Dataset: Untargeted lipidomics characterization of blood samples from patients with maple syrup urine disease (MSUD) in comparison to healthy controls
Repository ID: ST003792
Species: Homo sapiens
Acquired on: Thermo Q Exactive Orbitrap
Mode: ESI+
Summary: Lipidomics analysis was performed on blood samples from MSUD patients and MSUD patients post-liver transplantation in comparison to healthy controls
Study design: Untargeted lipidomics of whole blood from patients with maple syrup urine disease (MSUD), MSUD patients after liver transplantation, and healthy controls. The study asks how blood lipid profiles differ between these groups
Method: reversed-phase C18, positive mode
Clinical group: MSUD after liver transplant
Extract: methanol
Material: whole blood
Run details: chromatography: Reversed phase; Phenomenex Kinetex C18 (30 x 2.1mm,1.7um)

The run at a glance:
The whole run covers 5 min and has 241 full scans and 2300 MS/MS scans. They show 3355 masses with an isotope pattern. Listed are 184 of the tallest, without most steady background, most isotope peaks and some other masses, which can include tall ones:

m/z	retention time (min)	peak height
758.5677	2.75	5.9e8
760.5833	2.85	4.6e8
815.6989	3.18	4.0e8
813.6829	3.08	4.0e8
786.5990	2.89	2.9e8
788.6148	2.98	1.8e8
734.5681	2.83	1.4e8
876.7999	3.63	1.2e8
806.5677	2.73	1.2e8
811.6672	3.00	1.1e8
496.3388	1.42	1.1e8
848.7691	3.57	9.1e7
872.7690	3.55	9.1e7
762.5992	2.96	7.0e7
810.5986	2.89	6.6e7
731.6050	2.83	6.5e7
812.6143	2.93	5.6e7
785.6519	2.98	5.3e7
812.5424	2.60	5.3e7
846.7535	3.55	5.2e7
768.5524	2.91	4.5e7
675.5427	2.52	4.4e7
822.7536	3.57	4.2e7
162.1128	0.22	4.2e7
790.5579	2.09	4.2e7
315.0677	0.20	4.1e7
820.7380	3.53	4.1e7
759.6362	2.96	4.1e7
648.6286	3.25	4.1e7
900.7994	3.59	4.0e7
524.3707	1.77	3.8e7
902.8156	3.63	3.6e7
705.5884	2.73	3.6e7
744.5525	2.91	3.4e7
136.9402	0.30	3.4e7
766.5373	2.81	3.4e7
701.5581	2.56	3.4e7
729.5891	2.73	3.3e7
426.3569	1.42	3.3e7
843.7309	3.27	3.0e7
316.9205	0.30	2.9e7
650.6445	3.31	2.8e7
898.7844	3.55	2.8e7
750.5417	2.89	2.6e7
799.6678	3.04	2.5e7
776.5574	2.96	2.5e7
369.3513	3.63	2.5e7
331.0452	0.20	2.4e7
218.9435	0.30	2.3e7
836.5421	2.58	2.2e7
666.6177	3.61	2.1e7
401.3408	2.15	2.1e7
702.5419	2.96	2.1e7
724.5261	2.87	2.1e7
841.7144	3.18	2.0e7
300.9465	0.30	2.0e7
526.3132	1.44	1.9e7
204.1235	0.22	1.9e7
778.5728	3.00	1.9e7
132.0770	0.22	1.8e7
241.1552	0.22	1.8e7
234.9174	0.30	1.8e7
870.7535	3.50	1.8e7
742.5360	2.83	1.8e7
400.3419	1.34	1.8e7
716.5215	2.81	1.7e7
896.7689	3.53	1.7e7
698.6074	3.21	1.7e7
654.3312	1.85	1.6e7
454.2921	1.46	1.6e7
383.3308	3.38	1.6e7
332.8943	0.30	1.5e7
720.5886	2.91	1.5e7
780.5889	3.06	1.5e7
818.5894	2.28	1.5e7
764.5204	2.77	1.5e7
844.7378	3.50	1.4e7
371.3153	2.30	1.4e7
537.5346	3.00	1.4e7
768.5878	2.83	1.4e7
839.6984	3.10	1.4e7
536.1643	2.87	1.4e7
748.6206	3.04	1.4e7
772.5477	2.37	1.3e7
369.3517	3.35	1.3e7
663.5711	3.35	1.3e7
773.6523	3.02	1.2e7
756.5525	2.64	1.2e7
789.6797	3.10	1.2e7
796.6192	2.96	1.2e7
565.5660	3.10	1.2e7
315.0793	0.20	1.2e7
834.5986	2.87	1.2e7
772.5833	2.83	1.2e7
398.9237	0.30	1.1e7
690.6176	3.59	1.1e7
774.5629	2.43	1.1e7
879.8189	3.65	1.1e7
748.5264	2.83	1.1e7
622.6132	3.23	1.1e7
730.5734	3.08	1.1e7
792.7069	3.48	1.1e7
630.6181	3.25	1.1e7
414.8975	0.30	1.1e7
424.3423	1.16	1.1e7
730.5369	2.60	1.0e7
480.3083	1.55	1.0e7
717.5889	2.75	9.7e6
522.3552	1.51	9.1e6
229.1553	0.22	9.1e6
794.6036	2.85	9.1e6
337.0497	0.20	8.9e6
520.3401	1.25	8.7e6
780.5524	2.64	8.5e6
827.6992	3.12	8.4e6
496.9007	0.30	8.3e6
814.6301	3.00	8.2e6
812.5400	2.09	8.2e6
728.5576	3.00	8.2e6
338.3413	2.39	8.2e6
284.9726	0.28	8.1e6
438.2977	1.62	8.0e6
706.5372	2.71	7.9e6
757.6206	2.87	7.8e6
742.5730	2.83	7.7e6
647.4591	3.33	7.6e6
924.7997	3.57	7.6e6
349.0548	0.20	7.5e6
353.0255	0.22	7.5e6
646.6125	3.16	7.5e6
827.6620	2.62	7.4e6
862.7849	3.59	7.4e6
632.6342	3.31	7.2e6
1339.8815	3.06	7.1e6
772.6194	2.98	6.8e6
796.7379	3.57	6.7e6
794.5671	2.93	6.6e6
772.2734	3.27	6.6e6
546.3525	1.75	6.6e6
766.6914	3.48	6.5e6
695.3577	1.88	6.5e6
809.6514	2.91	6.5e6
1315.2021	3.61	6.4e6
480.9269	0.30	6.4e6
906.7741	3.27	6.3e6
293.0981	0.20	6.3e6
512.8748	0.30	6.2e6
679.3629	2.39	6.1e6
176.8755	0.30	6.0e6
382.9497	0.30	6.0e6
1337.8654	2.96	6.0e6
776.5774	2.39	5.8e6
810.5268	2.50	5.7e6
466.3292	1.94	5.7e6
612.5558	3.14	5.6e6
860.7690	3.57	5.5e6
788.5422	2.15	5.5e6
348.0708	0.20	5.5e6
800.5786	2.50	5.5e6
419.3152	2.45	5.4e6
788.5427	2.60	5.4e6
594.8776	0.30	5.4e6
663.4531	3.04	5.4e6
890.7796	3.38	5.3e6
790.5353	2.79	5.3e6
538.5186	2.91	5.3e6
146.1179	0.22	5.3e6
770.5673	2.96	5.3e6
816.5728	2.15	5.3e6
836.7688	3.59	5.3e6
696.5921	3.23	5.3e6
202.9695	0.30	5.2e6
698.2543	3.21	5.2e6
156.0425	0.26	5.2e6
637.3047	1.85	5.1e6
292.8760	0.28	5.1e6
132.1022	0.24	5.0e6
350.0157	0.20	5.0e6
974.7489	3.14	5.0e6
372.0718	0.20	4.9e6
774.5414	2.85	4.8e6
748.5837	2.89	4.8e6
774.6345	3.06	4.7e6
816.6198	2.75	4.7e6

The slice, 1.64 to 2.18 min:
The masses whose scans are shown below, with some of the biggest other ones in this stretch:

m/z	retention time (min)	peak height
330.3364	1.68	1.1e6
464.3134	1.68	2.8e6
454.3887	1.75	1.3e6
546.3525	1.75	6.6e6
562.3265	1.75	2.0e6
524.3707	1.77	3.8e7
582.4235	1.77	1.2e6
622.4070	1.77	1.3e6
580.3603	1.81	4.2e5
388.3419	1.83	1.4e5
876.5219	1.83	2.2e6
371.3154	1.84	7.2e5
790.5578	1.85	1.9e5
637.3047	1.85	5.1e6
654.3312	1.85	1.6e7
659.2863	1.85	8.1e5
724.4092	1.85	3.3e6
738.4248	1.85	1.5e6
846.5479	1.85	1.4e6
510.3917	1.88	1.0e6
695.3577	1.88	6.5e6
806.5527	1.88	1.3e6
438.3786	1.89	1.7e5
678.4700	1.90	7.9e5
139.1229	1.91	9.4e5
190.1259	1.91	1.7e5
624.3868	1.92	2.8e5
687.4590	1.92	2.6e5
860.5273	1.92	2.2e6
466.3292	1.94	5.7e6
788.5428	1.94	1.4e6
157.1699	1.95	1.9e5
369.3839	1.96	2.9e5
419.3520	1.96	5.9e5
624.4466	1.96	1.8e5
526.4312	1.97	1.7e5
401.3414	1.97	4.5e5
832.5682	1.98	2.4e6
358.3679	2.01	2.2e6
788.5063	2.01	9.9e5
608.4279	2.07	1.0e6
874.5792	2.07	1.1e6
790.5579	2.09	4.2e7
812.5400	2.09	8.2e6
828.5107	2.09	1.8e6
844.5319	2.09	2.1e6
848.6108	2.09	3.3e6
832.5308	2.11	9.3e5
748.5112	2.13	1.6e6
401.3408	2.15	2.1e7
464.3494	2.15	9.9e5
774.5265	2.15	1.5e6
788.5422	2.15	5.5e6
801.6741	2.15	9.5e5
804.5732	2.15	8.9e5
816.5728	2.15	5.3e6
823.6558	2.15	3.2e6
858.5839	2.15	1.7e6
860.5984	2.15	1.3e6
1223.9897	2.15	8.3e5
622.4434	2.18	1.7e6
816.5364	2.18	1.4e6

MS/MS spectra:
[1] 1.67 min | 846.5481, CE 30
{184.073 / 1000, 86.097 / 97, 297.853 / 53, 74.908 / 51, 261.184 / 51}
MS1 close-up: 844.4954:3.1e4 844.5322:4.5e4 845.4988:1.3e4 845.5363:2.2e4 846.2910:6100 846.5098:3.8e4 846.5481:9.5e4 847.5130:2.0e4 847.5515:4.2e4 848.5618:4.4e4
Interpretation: C44H81NO12P+; most likely C44H80NO12P as [M+H]+. No structure assigned. Confidence 0.81.
Peak assignments:
- 86.097: C5H12N+
- 184.073: C5H15NO4P+
Structure candidates for C44H80NO12P [M+H]+, most likely first:
- 0.12 CCCCCCC=CCCCCCCCC(=O)OC(COC(=O)CCCCC(=O)CC1C(O)CC(O)C1C=CC(O)CCCCC)COP(=O)([O-])OCC[N+](C)(C)C
- 0.05 CCCCCCC=CCCCCCCCC(=O)OCC(COP(=O)([O-])OCC[N+](C)(C)C)OC(=O)CCCCC(=O)CC1C(O)CC(O)C1C=CC(O)CCCCC
- 0.05 CCCCCCCCCCCCCCCC(=O)OCC(COP(=O)([O-])OCC[N+](C)(C)C)OC(=O)CCCC=CCC1C2CC(OO2)C1C=CC(CCCCC)OO
- 0.04 CCC=CCC(O)C=CC1OC(O)CC(O)C1CC=CCCCC(=O)OC(COC(=O)CCCCCCCCCCCCCCC)COP(=O)([O-])OCC[N+](C)(C)C
- 0.74 something else

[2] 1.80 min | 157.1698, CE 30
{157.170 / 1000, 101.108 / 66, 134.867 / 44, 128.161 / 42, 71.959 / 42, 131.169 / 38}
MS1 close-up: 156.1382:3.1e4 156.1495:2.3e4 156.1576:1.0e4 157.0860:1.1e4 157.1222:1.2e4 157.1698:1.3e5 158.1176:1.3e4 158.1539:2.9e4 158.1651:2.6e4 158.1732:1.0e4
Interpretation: Best ion formula, uncertain: C9H21N2+.

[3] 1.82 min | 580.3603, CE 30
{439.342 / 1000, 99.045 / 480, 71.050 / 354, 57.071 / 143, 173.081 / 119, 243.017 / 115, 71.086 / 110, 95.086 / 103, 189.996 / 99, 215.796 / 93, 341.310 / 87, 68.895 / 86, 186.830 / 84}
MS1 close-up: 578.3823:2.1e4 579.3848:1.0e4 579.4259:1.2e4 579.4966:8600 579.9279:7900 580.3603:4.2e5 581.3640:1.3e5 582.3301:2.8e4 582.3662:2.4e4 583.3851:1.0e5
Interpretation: Composition C28H55NO9P+; not identified further. Confidence 1.00.
Peak assignments:
- 57.071: C4H9+
- 71.050: C4H7O+
- 71.086: C5H11+
- 95.086: C7H11+
- 99.045: C5H7O2+
- 439.342: C26H47O5+

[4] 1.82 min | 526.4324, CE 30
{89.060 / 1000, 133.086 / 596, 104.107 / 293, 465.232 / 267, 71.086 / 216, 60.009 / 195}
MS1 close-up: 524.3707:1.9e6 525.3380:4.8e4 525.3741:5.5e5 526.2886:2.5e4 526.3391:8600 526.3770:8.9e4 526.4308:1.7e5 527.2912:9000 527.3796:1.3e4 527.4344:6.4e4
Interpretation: Composition C27H60NO8+; not identified further. Confidence 0.98. Likely class: Organooxygen compounds. This scan alone may not settle the call.
Peak assignments:
- 71.086: C5H11+

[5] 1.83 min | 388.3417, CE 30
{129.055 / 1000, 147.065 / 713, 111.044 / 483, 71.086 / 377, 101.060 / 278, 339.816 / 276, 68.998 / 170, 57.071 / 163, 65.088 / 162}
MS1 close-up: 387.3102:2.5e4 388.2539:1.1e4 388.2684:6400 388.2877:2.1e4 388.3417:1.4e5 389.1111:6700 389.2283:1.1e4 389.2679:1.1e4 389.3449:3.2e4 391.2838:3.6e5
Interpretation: Best structure, with high confidence: Di(2-ethylhexyl) adipate, CCCCC(CC)COC(=O)CCCCC(=O)OCC(CC)CCCC (C22H42O4, [M+NH4]+). Confidence 0.91. Likely class: Fatty Acyls.
Peak assignments:
- 57.071: C4H9+ (piece *CCCC)
- 68.998: C3HO2+
- 71.086: C5H11+
- 101.060: C5H9O2+
- 111.044: C6H7O2+
- 129.055: C6H9O3+
- 147.065: C6H11O4+
Structure candidates for C22H42O4 [M+NH4]+, most likely first:
- 0.91 Di(2-ethylhexyl) adipate, CCCCC(CC)COC(=O)CCCCC(=O)OCC(CC)CCCC
- 0.09 something else

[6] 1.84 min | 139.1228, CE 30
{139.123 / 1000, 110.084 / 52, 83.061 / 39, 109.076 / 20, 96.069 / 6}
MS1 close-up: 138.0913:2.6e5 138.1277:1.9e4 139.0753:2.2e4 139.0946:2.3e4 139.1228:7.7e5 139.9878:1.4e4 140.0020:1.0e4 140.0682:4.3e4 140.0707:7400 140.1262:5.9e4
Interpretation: C8H15N2+; most likely C8H14N2 as [M+H]+. No structure assigned. Confidence 0.81.
Peak assignments:
- 83.061: C4H7N2+ (C4H8 lost)
- 109.076: C6H9N2+ (C2H6 lost)
- 139.123: C8H15N2+ (precursor)

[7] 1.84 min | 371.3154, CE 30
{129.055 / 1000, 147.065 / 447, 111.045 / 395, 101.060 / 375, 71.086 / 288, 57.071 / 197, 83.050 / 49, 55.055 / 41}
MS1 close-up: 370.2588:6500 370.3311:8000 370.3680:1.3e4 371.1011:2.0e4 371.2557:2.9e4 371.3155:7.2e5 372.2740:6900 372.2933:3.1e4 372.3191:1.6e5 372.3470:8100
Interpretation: Putatively Di(2-ethylhexyl) adipate (C22H42O4, [M+H]+): CCCCC(CC)COC(=O)CCCCC(=O)OCC(CC)CCCC Stereochemistry is not determined.
Peak assignments:
- 55.055: C4H7+
- 57.071: C4H9+ (piece *CCCC)
- 71.086: C5H11+
- 83.050: C5H7O+
- 101.060: C5H9O2+
- 111.045: C6H7O2+
- 129.055: C6H9O3+
- 147.065: C6H11O4+

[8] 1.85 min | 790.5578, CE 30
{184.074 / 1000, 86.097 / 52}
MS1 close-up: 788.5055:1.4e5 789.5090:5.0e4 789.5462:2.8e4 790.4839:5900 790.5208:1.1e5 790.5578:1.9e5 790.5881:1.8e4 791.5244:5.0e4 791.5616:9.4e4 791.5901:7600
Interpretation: C42H81NO10P+; most likely C42H80NO10P as [M+H]+. No structure assigned. Confidence 0.92. Likely class: Glycerophospholipids.
Peak assignments:
- 86.097: C5H12N+
- 184.074: C5H15NO4P+

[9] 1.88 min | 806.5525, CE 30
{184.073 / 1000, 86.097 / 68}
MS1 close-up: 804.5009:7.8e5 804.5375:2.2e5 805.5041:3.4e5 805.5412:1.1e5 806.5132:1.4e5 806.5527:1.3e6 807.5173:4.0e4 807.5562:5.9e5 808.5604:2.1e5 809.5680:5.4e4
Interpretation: Composition C42H81NO11P+; not identified further. Confidence 0.96.
Peak assignments:
- 86.097: C5H12N+
- 184.073: C5H15NO4P+

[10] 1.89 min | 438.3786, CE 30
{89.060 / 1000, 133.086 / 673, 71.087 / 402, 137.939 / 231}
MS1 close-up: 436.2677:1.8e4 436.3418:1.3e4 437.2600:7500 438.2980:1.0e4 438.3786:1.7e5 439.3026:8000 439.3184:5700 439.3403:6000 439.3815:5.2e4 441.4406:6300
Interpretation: Best ion formula, uncertain: C23H52NO6+. Confidence 0.53.
Peak assignments:
- 71.087: C5H11+
Structure candidates for C23H48O6 [M+NH4]+, most likely first:
- 0.13 2-[2-[2-[2-(2-tridecoxyethoxy)ethoxy]ethoxy]ethoxy]ethanol, CCCCCCCCCCCCCOCCOCCOCCOCCOCCO
- 0.04 CCCCCCCCOCCOCCOCCOCCOCCOCCCCC
- 0.03 CCCCCCCCOCCOCCOCCOCCOCCOCC(C)CC
- 0.80 something else

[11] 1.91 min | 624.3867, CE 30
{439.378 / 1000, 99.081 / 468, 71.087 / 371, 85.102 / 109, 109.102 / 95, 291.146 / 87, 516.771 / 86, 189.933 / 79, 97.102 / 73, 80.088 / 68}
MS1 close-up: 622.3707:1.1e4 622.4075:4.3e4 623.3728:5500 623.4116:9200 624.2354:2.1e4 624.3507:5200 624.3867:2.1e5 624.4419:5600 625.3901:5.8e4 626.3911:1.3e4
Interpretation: Level 3: PS 24:0 | C30H58NO10P | [M+H]+.
Peak assignments:
- 71.087: C5H11+
- 85.102: C6H13+
- 97.102: C7H13+
- 99.081: C6H11O+
- 109.102: C8H13+
- 291.146: C13H23O7+

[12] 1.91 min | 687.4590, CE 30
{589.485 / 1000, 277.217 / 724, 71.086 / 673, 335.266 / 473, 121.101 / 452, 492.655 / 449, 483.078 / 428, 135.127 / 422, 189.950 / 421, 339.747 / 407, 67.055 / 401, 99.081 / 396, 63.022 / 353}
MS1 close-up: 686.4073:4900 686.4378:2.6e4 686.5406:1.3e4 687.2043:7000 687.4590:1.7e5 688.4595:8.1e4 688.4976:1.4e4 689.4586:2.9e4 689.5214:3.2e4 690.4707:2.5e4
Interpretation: Likely the lipid PA 34:3;O (C37H67O9P, [M+H]+). This scan alone may not settle the call. Confidence 0.79.
Peak assignments:
- 67.055: C5H7+
- 71.086: C5H11+
- 99.081: C6H11O+
- 121.101: C9H13+
- 277.217: C18H29O2+
- 589.485: C37H65O5+ (H3PO4 lost)

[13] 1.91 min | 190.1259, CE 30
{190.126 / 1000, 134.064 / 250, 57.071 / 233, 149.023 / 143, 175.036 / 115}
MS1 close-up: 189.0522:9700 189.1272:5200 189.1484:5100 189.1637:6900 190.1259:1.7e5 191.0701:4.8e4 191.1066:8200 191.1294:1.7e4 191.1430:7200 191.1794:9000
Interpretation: Composition C9H20NOS+; not identified further. Confidence 0.97.
Peak assignments:
- 57.071: C4H9+
- 134.064: C5H12NOS+ (C4H8 lost)
- 190.126: C9H20NOS+ (precursor)
Structure candidates for C9H19NOS [M+H]+, most likely first:
- 0.12 2-tert-butyl-1-methylidenethiazinane 1-oxide, C=S1(=O)CCCCN1C(C)(C)C
- 0.88 something else

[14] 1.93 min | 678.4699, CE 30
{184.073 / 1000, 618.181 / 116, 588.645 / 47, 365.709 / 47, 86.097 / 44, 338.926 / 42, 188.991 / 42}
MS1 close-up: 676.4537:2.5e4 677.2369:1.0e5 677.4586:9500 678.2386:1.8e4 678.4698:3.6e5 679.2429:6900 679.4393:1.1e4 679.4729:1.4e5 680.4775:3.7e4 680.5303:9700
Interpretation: Best ion formula, uncertain: C35H69NO9P+. Confidence 0.89. Likely class: Glycerophospholipids.
Peak assignments:
- 86.097: C5H12N+
- 184.073: C5H15NO4P+

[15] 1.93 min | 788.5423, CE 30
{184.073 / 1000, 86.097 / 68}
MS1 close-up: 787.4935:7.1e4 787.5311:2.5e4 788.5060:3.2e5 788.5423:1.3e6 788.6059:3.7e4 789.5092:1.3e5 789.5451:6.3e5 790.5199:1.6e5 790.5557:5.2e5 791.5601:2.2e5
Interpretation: Likely the lipid PS 36:2 (C42H78NO10P, [M+H]+). Confidence 0.85.
Peak assignments:
- 86.097: C5H12N+
- 184.073: C5H15NO4P+

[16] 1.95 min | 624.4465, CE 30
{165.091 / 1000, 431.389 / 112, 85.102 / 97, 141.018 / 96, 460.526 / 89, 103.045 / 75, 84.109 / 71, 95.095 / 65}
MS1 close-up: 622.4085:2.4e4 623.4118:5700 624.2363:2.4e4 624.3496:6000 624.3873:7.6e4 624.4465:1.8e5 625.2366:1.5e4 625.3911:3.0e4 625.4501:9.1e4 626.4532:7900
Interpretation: C35H62NO8+; most likely C35H58O8 as [M+NH4]+. No structure assigned. Confidence 0.96.
Peak assignments:
- 85.102: C6H13+
- 141.018: C6H5O4+
- 165.091: C10H13O2+
- 431.389: C29H51O2+
Structure candidates for C35H58O8 [M+NH4]+, most likely first:
- 0.21 Cc1c(C)c2c(c(C)c1OC1OC(C(=O)O)C(O)C(O)C1O)CCC(C)(CCCC(C)CCCC(C)CCCC(C)C)O2 (in silico)
- 0.79 something else

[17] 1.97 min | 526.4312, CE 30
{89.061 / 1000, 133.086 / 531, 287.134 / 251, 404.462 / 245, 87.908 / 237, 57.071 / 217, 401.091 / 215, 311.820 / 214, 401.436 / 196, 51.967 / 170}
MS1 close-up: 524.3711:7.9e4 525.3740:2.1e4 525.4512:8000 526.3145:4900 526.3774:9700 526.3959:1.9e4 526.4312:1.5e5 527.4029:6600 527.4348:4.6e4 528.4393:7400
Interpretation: Best ion formula, uncertain: C27H60NO8+. Confidence 0.59.
Peak assignments:
- 57.071: C4H9+
Structure candidates for C27H56O8 [M+NH4]+, most likely first:
- 0.11 CCCCCCCCCCCCCOCCOCCOCCOCCOCCOCCOCCO
- 0.03 CC(C)CCCCCCCCCCOCCOCCOCCOCCOCCOCCOCCO
- 0.86 something else

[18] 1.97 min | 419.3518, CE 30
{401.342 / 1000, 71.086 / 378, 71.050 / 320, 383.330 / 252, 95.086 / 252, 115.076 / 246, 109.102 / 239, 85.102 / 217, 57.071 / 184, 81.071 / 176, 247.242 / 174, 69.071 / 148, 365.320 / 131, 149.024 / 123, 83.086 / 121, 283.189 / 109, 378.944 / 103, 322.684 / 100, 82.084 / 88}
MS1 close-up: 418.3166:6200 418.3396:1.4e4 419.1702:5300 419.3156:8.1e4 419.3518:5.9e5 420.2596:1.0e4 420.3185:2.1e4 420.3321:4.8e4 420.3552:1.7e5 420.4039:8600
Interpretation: Composition C27H47O3+; not identified further. Confidence 1.00.
Peak assignments:
- 57.071: C4H9+
- 69.071: C5H9+
- 71.050: C4H7O+
- 71.086: C5H11+
- 81.071: C6H9+
- 83.086: C6H11+
- 85.102: C6H13+
- 95.086: C7H11+
- 109.102: C8H13+
- 115.076: C6H11O2+
- 247.242: C18H31+
- 401.342: C27H45O2+ (H2O lost)

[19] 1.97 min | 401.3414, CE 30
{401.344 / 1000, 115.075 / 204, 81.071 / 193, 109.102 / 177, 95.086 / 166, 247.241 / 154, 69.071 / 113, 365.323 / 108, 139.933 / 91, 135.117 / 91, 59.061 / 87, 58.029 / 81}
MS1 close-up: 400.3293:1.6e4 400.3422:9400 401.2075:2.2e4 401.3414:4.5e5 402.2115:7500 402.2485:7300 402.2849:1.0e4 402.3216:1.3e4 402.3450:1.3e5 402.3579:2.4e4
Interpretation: Composition C27H45O2+; not identified further. Confidence 1.00.
Peak assignments:
- 69.071: C5H9+
- 81.071: C6H9+
- 95.086: C7H11+
- 109.102: C8H13+
- 115.075: C6H11O2+
- 135.117: C10H15+
- 365.323: C27H41+ (2 H2O lost)
- 401.344: C27H45O2+ (precursor)
Structure candidates for C27H44O2 [M+H]+, most likely first:
- 0.25 7-Oxocholesterol, CC(C)CCCC(C)C1CCC2C3C(=O)C=C4CC(O)CCC4(C)C3CCC12C
- 0.09 Gefarnate, CC(C)=CCCC(C)=CCCC(C)=CCCC(=O)OCC=C(C)CCC=C(C)C
- 0.08 CC(C)CCCC(C)C1CCC2C3CCC4CC(=O)C(=O)CC4(C)C3CCC12C
- 0.08 CC1CCC2(CC3C(CC4C5CCC6CC(C)CCC6(C)C5CCC34C)O2)OC1
- 0.50 something else

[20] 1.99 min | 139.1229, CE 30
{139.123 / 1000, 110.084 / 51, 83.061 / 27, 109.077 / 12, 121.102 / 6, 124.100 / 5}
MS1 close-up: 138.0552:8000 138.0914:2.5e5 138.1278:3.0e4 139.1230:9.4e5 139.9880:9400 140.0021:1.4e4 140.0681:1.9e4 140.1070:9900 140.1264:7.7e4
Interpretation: C8H15N2+; most likely C8H14N2 as [M+H]+. No structure assigned. Confidence 0.81.
Peak assignments:
- 83.061: C4H7N2+ (C4H8 lost)
- 109.077: C6H9N2+ (C2H6 lost)
- 139.123: C8H15N2+ (precursor)

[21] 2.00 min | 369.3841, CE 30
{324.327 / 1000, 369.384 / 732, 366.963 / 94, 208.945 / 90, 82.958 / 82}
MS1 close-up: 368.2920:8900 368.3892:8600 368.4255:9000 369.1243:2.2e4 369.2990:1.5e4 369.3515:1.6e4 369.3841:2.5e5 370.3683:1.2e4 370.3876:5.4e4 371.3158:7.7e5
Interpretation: Composition C23H49N2O+; not identified further. Confidence 0.95.
Peak assignments:
- 324.327: C21H42NO+ (C2H7N lost)
- 369.384: C23H49N2O+ (precursor)

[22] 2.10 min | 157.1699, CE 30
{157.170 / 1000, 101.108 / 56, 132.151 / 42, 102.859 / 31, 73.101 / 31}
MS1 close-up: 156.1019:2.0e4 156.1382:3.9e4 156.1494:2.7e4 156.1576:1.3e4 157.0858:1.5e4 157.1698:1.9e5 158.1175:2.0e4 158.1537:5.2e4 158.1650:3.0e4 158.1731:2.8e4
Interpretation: Best ion formula, uncertain: C9H21N2+. Confidence 0.83.
Peak assignments:
- 73.101: C5H13+ (C4H8N2 lost)
- 101.108: C5H13N2+ (C4H8 lost)
- 157.170: C9H21N2+ (precursor)

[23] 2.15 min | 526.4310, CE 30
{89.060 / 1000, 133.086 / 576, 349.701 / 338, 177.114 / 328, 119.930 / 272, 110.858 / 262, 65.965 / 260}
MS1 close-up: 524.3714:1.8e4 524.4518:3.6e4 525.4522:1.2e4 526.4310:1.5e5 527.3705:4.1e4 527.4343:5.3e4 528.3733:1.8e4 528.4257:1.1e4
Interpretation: Best ion formula, uncertain: C27H60NO8+. Confidence 0.59.
Structure candidates for C27H56O8 [M+NH4]+, most likely first:
- 0.17 CCCCCCCCCCCCCOCCOCCOCCOCCOCCOCCOCCO
- 0.83 something else

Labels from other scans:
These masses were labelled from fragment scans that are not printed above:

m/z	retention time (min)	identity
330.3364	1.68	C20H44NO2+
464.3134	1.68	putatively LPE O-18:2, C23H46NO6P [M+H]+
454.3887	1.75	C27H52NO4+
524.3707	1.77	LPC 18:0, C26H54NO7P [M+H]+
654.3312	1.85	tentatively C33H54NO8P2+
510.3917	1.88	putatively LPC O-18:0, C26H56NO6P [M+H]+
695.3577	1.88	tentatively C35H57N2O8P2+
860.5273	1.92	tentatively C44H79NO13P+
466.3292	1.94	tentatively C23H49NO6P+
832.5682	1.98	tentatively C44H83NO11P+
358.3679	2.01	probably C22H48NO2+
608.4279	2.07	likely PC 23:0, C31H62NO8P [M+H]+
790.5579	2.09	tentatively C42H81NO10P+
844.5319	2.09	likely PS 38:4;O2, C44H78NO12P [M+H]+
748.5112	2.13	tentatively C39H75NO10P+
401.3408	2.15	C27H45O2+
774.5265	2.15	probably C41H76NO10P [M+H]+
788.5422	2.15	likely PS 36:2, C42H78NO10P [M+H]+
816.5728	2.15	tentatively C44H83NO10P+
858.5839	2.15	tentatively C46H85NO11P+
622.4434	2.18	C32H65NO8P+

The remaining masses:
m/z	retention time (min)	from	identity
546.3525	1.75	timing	probably [M+Na]+ of the molecule that gives 524.3707 (LPC 18:0)
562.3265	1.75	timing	probably [M+K]+ of the molecule that gives 524.3707 (LPC 18:0)
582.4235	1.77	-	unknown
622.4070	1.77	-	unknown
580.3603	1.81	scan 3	C28H55NO9P+
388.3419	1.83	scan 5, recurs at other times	Di(2-ethylhexyl) adipate, C22H42O4 [M+NH4]+, usually a lab contaminant (perhaps background, or a peak's tail)
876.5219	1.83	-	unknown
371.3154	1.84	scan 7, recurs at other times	putatively Di(2-ethylhexyl) adipate, C22H42O4 [M+H]+, usually a lab contaminant (perhaps background, or a peak's tail)
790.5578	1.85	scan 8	probably C42H80NO10P [M+H]+
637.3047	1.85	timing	probably [M+H]+ of the molecule that gives 654.3312 (tentatively C33H50O8P2)
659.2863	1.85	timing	probably [M+Na]+ of the molecule that gives 654.3312 (tentatively C33H50O8P2)
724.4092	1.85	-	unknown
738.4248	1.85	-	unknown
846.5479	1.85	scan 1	probably C44H80NO12P [M+H]+
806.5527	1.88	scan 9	C42H81NO11P+
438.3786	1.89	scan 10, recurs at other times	tentatively C23H52NO6+ (perhaps background, or a peak's tail)
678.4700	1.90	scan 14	tentatively C35H69NO9P+
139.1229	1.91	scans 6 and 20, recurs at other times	probably C8H14N2 [M+H]+ (perhaps background, or a peak's tail)
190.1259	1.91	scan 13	C9H20NOS+
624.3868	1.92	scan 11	PS 24:0, C30H58NO10P [M+H]+
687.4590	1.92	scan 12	likely PA 34:3;O, C37H67O9P [M+H]+
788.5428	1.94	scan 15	likely PS 36:2, C42H78NO10P [M+H]+
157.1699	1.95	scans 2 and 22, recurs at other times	tentatively C9H21N2+ (perhaps background, or a peak's tail)
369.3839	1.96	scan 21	C23H49N2O+
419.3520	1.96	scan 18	C27H47O3+
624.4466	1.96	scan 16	probably C35H58O8 [M+NH4]+
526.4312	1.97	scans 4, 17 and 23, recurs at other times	probably C27H60NO8+ (perhaps background, or a peak's tail)
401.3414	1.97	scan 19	C27H45O2+
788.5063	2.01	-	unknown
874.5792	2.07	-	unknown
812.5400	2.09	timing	probably [M+Na]+ of the molecule that gives 790.5579 (tentatively C42H80NO10P)
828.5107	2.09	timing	probably [M+K]+ of the molecule that gives 790.5579 (tentatively C42H80NO10P)
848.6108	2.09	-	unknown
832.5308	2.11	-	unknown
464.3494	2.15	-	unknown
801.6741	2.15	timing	probably [2M+H]+ of the molecule that gives 401.3408 (C27H44O2)
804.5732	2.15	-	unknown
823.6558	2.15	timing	probably [2M+Na]+ of the molecule that gives 401.3408 (C27H44O2)
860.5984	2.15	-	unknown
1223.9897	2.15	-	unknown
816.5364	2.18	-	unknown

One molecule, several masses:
- At 1.77 min, 3 masses probably come from one molecule, LPC 18:0 (C26H54NO7P): 524.3707 [M+H]+, 546.3525 [M+Na]+ and 562.3265 [M+K]+.
- At 1.85 min, 3 masses probably come from one molecule, C33H50O8P2: 654.3312 [M+NH4]+, 637.3047 [M+H]+ and 659.2863 [M+Na]+.
- At 2.09 min, 3 masses probably come from one molecule, C42H80NO10P: 790.5579 [M+H]+, 812.5400 [M+Na]+ and 828.5107 [M+K]+.
- At 2.15 min, 3 masses probably come from one molecule, C27H44O2: 401.3408 [M+H]+, 801.6741 [2M+H]+ and 823.6558 [2M+Na]+.